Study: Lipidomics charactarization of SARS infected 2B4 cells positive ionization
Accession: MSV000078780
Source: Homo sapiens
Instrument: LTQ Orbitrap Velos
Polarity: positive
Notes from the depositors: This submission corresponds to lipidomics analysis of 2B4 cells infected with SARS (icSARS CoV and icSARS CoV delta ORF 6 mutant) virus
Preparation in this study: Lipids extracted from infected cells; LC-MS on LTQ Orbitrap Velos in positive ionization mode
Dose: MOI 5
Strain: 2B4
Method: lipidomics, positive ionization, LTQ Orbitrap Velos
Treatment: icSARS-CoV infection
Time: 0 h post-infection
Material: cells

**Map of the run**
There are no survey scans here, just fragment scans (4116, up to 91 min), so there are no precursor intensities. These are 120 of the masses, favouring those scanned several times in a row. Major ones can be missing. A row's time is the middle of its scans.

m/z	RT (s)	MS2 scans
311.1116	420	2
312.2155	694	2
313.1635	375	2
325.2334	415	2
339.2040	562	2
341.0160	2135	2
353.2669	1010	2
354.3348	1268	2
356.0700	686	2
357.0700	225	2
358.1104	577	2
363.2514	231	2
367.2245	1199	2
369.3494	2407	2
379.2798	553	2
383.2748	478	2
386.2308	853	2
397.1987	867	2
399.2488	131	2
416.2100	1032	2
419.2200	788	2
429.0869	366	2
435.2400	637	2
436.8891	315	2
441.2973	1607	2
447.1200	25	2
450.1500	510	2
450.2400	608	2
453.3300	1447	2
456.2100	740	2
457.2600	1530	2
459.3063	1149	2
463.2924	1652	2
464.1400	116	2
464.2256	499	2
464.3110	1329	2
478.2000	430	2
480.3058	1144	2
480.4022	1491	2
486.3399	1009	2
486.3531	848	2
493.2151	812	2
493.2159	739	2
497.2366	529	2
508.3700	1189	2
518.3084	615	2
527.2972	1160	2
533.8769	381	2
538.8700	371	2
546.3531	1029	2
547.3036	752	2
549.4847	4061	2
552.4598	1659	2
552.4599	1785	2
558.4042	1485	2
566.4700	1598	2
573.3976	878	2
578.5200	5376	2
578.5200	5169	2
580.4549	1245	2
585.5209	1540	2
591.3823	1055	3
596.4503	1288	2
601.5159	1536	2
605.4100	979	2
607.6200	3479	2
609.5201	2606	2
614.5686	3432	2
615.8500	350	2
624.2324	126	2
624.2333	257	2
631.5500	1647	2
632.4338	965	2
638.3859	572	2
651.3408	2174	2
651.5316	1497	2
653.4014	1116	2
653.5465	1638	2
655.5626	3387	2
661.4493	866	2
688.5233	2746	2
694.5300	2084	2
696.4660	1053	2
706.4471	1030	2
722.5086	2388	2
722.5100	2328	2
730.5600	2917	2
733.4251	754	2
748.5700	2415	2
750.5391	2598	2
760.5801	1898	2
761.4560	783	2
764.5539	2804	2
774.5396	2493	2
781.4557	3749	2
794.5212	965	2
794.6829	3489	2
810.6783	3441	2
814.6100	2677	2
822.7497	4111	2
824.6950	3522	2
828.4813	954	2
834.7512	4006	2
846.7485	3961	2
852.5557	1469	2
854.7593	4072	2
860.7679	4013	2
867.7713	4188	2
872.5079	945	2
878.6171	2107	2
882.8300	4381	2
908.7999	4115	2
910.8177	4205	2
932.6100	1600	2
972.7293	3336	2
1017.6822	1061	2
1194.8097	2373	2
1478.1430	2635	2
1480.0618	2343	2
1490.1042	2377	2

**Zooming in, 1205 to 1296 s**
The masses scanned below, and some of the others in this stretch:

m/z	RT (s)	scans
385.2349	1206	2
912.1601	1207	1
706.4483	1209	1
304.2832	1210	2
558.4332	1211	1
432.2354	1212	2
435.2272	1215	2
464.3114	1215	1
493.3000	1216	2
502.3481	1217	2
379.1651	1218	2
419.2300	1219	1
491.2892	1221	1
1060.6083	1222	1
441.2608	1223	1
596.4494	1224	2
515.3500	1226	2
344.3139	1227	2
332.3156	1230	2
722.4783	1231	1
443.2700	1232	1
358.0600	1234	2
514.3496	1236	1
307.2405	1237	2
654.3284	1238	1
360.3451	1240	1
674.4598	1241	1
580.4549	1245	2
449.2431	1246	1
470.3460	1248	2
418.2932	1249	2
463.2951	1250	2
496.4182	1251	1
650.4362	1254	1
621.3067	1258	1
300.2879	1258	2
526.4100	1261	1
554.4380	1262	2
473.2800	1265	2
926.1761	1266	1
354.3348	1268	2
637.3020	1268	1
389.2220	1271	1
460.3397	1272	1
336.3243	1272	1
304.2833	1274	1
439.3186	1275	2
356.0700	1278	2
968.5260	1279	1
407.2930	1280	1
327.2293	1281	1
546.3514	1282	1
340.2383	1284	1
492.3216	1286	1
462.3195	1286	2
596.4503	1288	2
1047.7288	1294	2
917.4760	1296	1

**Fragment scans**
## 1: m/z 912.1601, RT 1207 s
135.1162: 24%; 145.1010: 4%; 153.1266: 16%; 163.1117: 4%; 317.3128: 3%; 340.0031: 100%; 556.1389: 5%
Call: [M+H]+ of C27H44N7O20P3S; a weak lead is 3-Hydroxy-3-methylglutaryl-CoA, CC(O)(CC(=O)O)CC(=O)SCCNC(=O)CCNC(=O)C(O)C(C)(C)COP(=O)(O)OP(=O)(O)OCC1OC(n2cnc3c(N)ncnc32)C(O)C1OP(=O)(O)O or something close to it. Estimated probability 0.54.
Fragment ions: m/z 163.1117 C11H15O+ | m/z 135.1162 C10H15+
Chance of each structure for C27H44N7O20P3S [M+H]+: 3-Hydroxy-3-methylglutaryl-CoA, CC(O)(CC(=O)O)CC(=O)SCCNC(=O)CCNC(=O)C(O)C(C)(C)COP(=O)(O)OP(=O)(O)OCC1OC(n2cnc3c(N)ncnc32)C(O)C1OP(=O)(O)O (0.38) | none of these (0.62)

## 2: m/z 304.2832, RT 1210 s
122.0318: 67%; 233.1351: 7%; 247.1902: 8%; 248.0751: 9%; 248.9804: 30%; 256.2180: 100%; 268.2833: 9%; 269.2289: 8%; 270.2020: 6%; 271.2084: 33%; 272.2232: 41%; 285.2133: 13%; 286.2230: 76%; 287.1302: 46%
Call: Ion formula C17H38NO3+; adduct and structure open. A better scan would help confirm this. Some main peaks are unassigned, so the spectrum may be mixed.

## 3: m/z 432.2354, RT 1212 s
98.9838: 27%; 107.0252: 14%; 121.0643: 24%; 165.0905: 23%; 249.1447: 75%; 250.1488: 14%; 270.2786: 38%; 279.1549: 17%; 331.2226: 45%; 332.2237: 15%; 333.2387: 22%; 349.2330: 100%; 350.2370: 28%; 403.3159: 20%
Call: Small ions: 121.0643 C8H9O+.

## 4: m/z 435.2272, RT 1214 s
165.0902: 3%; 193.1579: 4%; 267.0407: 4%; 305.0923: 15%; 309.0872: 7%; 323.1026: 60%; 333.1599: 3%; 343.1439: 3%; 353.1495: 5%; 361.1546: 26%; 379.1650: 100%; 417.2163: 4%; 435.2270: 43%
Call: Losses from the precursor: C4H8 to 379.1650. Candidate ion formulas, none certain: C24H36O5P+, score 0.48.

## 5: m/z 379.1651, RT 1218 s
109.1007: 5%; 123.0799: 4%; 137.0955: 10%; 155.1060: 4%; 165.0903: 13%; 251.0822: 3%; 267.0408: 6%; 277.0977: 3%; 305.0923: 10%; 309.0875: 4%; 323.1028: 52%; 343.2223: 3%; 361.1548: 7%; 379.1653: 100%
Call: Losses from the precursor: H2O to 361.1548, C4H8 to 323.1028. Small ions: 155.1060 C9H15O2+, 137.0955 C9H13O+, 123.0799 C8H11O+, 109.1007 C8H13+. Candidate ion formulas, none certain: C21H28ClO4+, score 0.36; C25H24NaO2+, score 0.20.

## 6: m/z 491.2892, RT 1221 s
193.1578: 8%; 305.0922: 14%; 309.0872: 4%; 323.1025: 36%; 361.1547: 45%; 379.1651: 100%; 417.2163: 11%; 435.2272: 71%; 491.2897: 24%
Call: C28H44O5P+; most likely C28H43O5P as [M+H]+. No structure assigned. Estimated probability 0.85.
Fragment ions: m/z 491.2897 precursor | m/z 435.2272 C24H36O5P+ loss of C4H8 | m/z 417.2163 C24H34O4P+ loss of C4H10O | m/z 379.1651 C20H28O5P+ | m/z 361.1547 C20H26O4P+ | m/z 323.1025 C16H20O5P+ | m/z 305.0922 C16H18O4P+ | m/z 193.1578 C13H21O+

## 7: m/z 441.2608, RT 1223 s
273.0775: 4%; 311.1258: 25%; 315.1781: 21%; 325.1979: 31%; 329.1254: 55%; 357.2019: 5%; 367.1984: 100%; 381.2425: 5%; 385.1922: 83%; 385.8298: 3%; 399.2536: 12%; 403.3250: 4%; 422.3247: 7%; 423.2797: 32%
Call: Ion formula C27H37O5+; adduct and structure open. A better scan would help confirm this. Some main peaks are unassigned, so the spectrum may be mixed.

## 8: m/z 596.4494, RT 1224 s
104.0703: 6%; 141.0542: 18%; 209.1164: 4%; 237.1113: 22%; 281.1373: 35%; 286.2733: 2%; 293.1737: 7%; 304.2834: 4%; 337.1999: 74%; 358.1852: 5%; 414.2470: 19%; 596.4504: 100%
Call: Best formula C34H61NO7 as [M+H]+; not identified further.
Fragment ions: m/z 596.4504 precursor | m/z 414.2470 C21H36NO7+ | m/z 358.1852 C17H28NO7+ | m/z 337.1999 C19H29O5+ | m/z 304.2834 C17H38NO3+ | m/z 293.1737 C17H25O4+ | m/z 281.1373 C15H21O5+ | m/z 237.1113 C13H17O4+ | m/z 209.1164 C12H17O3+ | m/z 141.0542 C7H9O3+ | m/z 104.0703 C4H10NO2+

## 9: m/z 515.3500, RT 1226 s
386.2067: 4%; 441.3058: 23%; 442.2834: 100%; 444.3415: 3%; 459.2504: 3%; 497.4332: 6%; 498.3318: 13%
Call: Candidate ion formulas, none certain: C35H47O3+, score 0.11.

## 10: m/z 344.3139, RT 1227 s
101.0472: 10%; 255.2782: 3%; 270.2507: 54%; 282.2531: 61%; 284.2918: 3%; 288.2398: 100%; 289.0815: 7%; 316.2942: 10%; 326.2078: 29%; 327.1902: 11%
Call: Best ion formula, uncertain: C20H42NO3+. Some main peaks are unassigned, so the spectrum may be mixed.

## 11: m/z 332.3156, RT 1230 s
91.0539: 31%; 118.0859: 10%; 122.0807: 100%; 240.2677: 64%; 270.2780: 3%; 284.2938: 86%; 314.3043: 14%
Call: Losses from the precursor: H2O to 314.3043. Candidate ion formulas, none certain: C19H42NO3+, score 0.76. Top candidate: [M+H]+ of C19H41NO3. Assuming C19H42NO3+: peaks explained: 314.3043 C19H40NO2+, 284.2938 C18H38NO+, 240.2677 C16H34N+, 122.0807 C4H12NO3+, 118.0859 C5H12NO2+, 91.0539 C7H7+.

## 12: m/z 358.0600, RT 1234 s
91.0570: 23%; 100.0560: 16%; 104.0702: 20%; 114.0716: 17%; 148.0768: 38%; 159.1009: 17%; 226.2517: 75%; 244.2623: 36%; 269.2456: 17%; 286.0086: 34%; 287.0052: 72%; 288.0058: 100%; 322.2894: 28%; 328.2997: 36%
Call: Small ions: 104.0702 C4H10NO2+.

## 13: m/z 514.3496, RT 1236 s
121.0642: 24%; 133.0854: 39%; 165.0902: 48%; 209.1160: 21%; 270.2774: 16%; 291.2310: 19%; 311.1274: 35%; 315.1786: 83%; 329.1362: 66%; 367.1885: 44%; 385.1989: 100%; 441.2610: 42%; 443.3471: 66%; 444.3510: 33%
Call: C31H48NO5+; most likely C31H44O5 as [M+NH4]+. No structure assigned. Estimated probability 0.77.
Fragment ions: m/z 441.2610 C27H37O5+ loss of C4H11N | m/z 385.1989 C23H29O5+ | m/z 329.1362 C19H21O5+ | m/z 291.2310 C19H31O2+ | m/z 270.2774 C17H36NO+ | m/z 209.1160 C12H17O3+ | m/z 165.0902 C10H13O2+ | m/z 121.0642 C8H9O+

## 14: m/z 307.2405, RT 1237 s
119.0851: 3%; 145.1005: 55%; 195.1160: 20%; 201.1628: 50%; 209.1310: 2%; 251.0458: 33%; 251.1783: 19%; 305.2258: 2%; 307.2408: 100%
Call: Losses from the precursor: C4H8 to 251.1783. Small ions: 145.1005 C11H13+, 119.0851 C9H11+.

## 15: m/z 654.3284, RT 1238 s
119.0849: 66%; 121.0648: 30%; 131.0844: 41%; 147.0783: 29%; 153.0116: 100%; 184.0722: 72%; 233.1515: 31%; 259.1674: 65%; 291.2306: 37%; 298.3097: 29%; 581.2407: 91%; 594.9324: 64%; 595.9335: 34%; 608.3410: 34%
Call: Small ions: 131.0844 C10H11+, 121.0648 C8H9O+, 119.0849 C9H11+.

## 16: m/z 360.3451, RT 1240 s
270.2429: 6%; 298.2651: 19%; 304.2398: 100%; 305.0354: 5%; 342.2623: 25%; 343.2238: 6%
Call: Best ion formula, uncertain: C21H46NO3+. Some main peaks are unassigned, so the spectrum may be mixed.

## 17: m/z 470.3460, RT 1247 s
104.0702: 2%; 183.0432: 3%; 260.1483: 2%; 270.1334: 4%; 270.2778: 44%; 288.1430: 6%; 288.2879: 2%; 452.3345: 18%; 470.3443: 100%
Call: Best ion formula, uncertain: C26H48NO6+. A better scan would help confirm this. Estimated probability 0.75.
Fragment ions: m/z 470.3443 precursor | m/z 452.3345 C26H46NO5+ loss of H2O | m/z 288.2879 C17H38NO2+ | m/z 288.1430 C13H22NO6+ | m/z 270.2778 C17H36NO+ | m/z 270.1334 C13H20NO5+ | m/z 260.1483 C12H22NO5+ | m/z 183.0432 C12H7O2+

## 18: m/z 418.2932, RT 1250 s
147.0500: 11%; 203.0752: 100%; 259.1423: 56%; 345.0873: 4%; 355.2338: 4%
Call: Best ion formula, uncertain: C25H40NO4+. A better scan would help confirm this. Some main peaks are unassigned, so the spectrum may be mixed.

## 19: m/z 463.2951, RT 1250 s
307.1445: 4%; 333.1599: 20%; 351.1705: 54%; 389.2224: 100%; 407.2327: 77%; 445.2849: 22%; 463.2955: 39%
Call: Losses from the precursor: H2O to 445.2849, C4H8 to 407.2327. Candidate ion formulas, none certain: C27H44O4P+, score 0.49.

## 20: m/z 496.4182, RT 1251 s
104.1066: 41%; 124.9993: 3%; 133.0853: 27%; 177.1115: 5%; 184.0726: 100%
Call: Small ions: 133.0853 C6H13O3+, 104.1066 C5H14NO+.

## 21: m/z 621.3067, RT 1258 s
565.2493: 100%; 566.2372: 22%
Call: Candidate ion formulas, none certain: C29H49O14+, score 0.11.

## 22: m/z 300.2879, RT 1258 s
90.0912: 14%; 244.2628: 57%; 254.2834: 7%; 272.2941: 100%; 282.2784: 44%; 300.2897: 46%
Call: C18H38NO2+; most likely C18H37NO2 as [M+H]+. No structure assigned. Estimated probability 0.99.
Fragment ions: m/z 300.2897 precursor | m/z 282.2784 C18H36NO+ loss of H2O | m/z 272.2941 C17H38NO+ loss of CO | m/z 254.2834 C17H36N+ loss of CH2O2 | m/z 244.2628 C15H34NO+ loss of C3H4O | m/z 90.0912 C4H12NO+

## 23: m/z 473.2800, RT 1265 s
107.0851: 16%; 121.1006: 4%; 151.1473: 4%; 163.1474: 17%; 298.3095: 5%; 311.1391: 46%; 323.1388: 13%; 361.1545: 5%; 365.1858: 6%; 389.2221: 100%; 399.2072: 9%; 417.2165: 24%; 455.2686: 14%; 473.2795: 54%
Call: Losses from the precursor: H2O to 455.2686, C4H8 to 417.2165. Small ions: 163.1474 C12H19+, 107.0851 C8H11+. Candidate ion formulas, none certain: C28H42O4P+, score 0.27.

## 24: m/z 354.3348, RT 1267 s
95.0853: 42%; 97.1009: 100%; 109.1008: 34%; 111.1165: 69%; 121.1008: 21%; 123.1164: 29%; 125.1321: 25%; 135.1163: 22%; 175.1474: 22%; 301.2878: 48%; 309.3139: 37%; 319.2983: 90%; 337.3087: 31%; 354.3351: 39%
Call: C22H44NO2+; most likely C22H43NO2 as [M+H]+. No structure assigned. Estimated probability 0.71.
Fragment ions: m/z 354.3351 precursor | m/z 337.3087 C22H41O2+ loss of NH3 | m/z 319.2983 C22H39O+ loss of H2O + NH3 | m/z 309.3139 C21H41O+ loss of CH3NO | m/z 301.2878 C22H37+ loss of 2 H2O + NH3 | m/z 175.1474 C13H19+ | m/z 135.1163 C10H15+ | m/z 125.1321 C9H17+ | m/z 123.1164 C9H15+ | m/z 121.1008 C9H13+ | m/z 111.1165 C8H15+ | m/z 109.1008 C8H13+ | m/z 97.1009 C7H13+ | m/z 95.0853 C7H11+

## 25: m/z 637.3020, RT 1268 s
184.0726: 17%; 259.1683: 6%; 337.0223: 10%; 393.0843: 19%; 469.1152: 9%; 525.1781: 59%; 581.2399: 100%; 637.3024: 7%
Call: Tentatively CC(C)(C)c1ccc(OP2(=O)OCC3(CO2)COP(=O)(Oc2ccc(C(C)(C)C)cc2C(C)(C)C)OC3)c(C(C)(C)C)c1 (C33H50O8P2, [M+H]+). A better scan would help confirm this. Estimated probability 0.57.
Fragment ions: m/z 637.3024 precursor | m/z 581.2399 C29H43O8P2+ loss of C4H8 | m/z 525.1781 C25H35O8P2+ | m/z 469.1152 C21H27O8P2+ | m/z 393.0843 C15H23O8P2+ | m/z 337.0223 C11H15O8P2+ | m/z 259.1683 C17H23O2+
Chance of each structure for C33H50O8P2 [M+H]+: CC(C)(C)c1ccc(OP2(=O)OCC3(CO2)COP(=O)(Oc2ccc(C(C)(C)C)cc2C(C)(C)C)OC3)c(C(C)(C)C)c1 (0.57) | none of these (0.43)

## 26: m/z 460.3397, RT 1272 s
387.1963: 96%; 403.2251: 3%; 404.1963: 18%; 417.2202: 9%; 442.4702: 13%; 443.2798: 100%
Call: Best ion formula, uncertain: C28H46NO4+. A better scan would help confirm this. Some main peaks are unassigned, so the spectrum may be mixed.

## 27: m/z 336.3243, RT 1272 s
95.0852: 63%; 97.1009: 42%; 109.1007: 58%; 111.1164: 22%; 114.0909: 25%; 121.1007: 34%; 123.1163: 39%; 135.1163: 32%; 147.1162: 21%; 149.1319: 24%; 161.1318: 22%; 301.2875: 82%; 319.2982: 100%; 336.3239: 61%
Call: Comes out with scan 24, and together they fit one molecule, C22H43NO2, as [M+H]+ there and [M+H-H2O]+ here. Without that clue: Tentatively the lipid FA 22:2 amide (C22H41NO, [M+H]+). Estimated probability 0.80.
Fragment ions: m/z 336.3239 precursor | m/z 319.2982 C22H39O+ loss of NH3 | m/z 301.2875 C22H37+ loss of H2O + NH3 | m/z 161.1318 C12H17+ | m/z 149.1319 C11H17+ | m/z 147.1162 C11H15+ | m/z 135.1163 C10H15+ | m/z 123.1163 C9H15+ | m/z 121.1007 C9H13+ | m/z 114.0909 C6H12NO+ | m/z 111.1164 C8H15+ | m/z 109.1007 C8H13+ | m/z 97.1009 C7H13+ | m/z 95.0852 C7H11+

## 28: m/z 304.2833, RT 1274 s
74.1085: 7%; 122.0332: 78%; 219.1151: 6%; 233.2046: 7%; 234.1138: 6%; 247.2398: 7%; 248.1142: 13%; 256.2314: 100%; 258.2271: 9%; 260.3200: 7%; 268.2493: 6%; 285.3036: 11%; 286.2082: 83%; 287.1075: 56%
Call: Best ion formula, uncertain: C17H38NO3+. A better scan would help confirm this. Some main peaks are unassigned, so the spectrum may be mixed.

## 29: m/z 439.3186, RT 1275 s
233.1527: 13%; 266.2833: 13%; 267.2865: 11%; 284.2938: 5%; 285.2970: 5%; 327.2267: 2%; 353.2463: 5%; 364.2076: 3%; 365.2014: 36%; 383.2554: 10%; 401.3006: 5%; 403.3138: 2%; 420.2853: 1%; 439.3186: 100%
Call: Best ion formula, uncertain: C29H43O3+. A better scan would help confirm this.

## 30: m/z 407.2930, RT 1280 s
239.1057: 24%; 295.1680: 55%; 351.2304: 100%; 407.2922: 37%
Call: Best ion formula, uncertain: C28H39O2+. Estimated probability 0.71.
Fragment ions: m/z 407.2922 precursor | m/z 351.2304 C24H31O2+ loss of C4H8 | m/z 295.1680 C20H23O2+ | m/z 239.1057 C16H15O2+
Chance of each structure for C28H38O2 [M+H]+: CC(C)(C)c1cc2c(c(-c3c(O)c(C(C)(C)C)cc4c3CCCC4)c1O)CCCC2 (0.26) | CC(C)=CC1=CC(=C2C=C(C(C)(C)C)C(=O)C(C(C)(C)C)=C2)C=C(C(C)(C)C)C1=O (0.05) | CC(C)C1=CC(=C=C2C=C(C(C)(C)C)C(=O)C(C(C)(C)C)=C2)C=C(C(C)(C)C)C1=O (in silico) (0.03) | none of these (0.66)

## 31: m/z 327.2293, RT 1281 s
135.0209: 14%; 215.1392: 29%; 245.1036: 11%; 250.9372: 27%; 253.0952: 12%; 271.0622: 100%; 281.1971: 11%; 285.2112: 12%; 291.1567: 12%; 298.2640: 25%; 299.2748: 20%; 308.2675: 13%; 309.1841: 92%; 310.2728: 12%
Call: Best ion formula, uncertain: C22H31O2+. A better scan would help confirm this. Some main peaks are unassigned, so the spectrum may be mixed.

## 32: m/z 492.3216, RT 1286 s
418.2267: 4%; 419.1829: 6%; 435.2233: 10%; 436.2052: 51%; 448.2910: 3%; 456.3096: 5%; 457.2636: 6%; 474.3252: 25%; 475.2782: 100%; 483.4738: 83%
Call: Best ion formula, uncertain: C28H47NO4P+. Another ion of the same compound would help confirm this. Some main peaks are unassigned, so the spectrum may be mixed.

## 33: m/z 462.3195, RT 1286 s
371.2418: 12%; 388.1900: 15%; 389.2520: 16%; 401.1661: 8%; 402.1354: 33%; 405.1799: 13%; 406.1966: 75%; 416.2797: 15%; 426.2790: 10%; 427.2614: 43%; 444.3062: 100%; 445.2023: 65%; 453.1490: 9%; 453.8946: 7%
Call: Best ion formula, uncertain: C27H44NO5+. Some main peaks are unassigned, so the spectrum may be mixed.

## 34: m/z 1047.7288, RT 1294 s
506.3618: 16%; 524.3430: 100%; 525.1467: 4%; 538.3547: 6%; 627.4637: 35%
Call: Ion formula C52H109N2O14P2+; adduct and structure open. A better scan would help confirm this. Some main peaks are unassigned, so the spectrum may be mixed.

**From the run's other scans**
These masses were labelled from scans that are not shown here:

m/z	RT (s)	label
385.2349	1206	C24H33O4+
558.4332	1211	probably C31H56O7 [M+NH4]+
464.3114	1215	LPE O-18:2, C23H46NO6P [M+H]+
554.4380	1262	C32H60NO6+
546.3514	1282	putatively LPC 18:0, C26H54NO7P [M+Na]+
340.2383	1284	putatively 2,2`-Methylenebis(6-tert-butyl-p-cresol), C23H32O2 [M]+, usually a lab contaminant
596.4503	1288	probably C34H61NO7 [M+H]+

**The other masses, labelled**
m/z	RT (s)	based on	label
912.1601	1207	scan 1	tentatively 3-Hydroxy-3-methylglutaryl-CoA or an isomer, C27H44N7O20P3S [M+H]+
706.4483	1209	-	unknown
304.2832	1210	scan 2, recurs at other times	probably C17H38NO3+ (the spectrum may be mixed) (perhaps background, or a peak's tail)
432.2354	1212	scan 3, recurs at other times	unknown (perhaps background, or a peak's tail)
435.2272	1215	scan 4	unknown
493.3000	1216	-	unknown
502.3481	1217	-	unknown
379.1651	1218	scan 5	unknown
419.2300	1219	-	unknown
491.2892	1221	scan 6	probably C28H43O5P [M+H]+
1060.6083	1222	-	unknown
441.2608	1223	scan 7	probably C27H37O5+ (the spectrum may be mixed)
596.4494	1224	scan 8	probably C34H61NO7 [M+H]+
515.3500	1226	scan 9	unknown
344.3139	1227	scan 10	tentatively C20H42NO3+ (the spectrum may be mixed)
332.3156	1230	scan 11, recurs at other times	unknown (perhaps background, or a peak's tail)
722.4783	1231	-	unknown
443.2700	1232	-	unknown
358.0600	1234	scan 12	unknown
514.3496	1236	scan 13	probably C31H44O5 [M+NH4]+
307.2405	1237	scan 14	unknown
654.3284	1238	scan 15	unknown
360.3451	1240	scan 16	tentatively C21H46NO3+ (the spectrum may be mixed)
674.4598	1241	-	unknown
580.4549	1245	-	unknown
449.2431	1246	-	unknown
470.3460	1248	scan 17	tentatively C26H48NO6+
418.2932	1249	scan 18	tentatively C25H40NO4+ (the spectrum may be mixed)
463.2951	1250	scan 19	unknown
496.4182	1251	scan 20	unknown
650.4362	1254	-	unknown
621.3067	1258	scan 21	unknown
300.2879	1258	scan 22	probably C18H37NO2 [M+H]+
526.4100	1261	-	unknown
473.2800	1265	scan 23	unknown
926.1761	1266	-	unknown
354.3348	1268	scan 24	probably C22H43NO2 [M+H]+
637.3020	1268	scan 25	tentatively CC(C)(C)c1ccc(OP2(=O)OCC3(CO2)COP(=O)(Oc2ccc(C(C)(C)C)cc2C(C)(C)C)OC3)c(C(C)(C)C)c1, C33H50O8P2 [M+H]+, usually a lab contaminant
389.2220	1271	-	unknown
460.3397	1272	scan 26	tentatively C28H46NO4+ (the spectrum may be mixed)
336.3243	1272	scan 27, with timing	tentatively FA 22:2 amide, C22H41NO [M+H]+, usually a lab contaminant, though it may just be [M+H-H2O]+ of the molecule that gives 354.3348 (C22H43NO2)
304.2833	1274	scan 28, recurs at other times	tentatively C17H38NO3+ (the spectrum may be mixed) (perhaps background, or a peak's tail)
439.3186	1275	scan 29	tentatively C29H43O3+
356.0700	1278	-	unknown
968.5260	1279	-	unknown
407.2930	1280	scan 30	tentatively C28H39O2+
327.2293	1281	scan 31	tentatively C22H31O2+ (the spectrum may be mixed)
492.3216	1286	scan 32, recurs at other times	tentatively C28H47NO4P+ (the spectrum may be mixed) (perhaps background, or a peak's tail)
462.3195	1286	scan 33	tentatively C27H44NO5+ (the spectrum may be mixed)
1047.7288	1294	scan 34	probably C52H109N2O14P2+ (the spectrum may be mixed)
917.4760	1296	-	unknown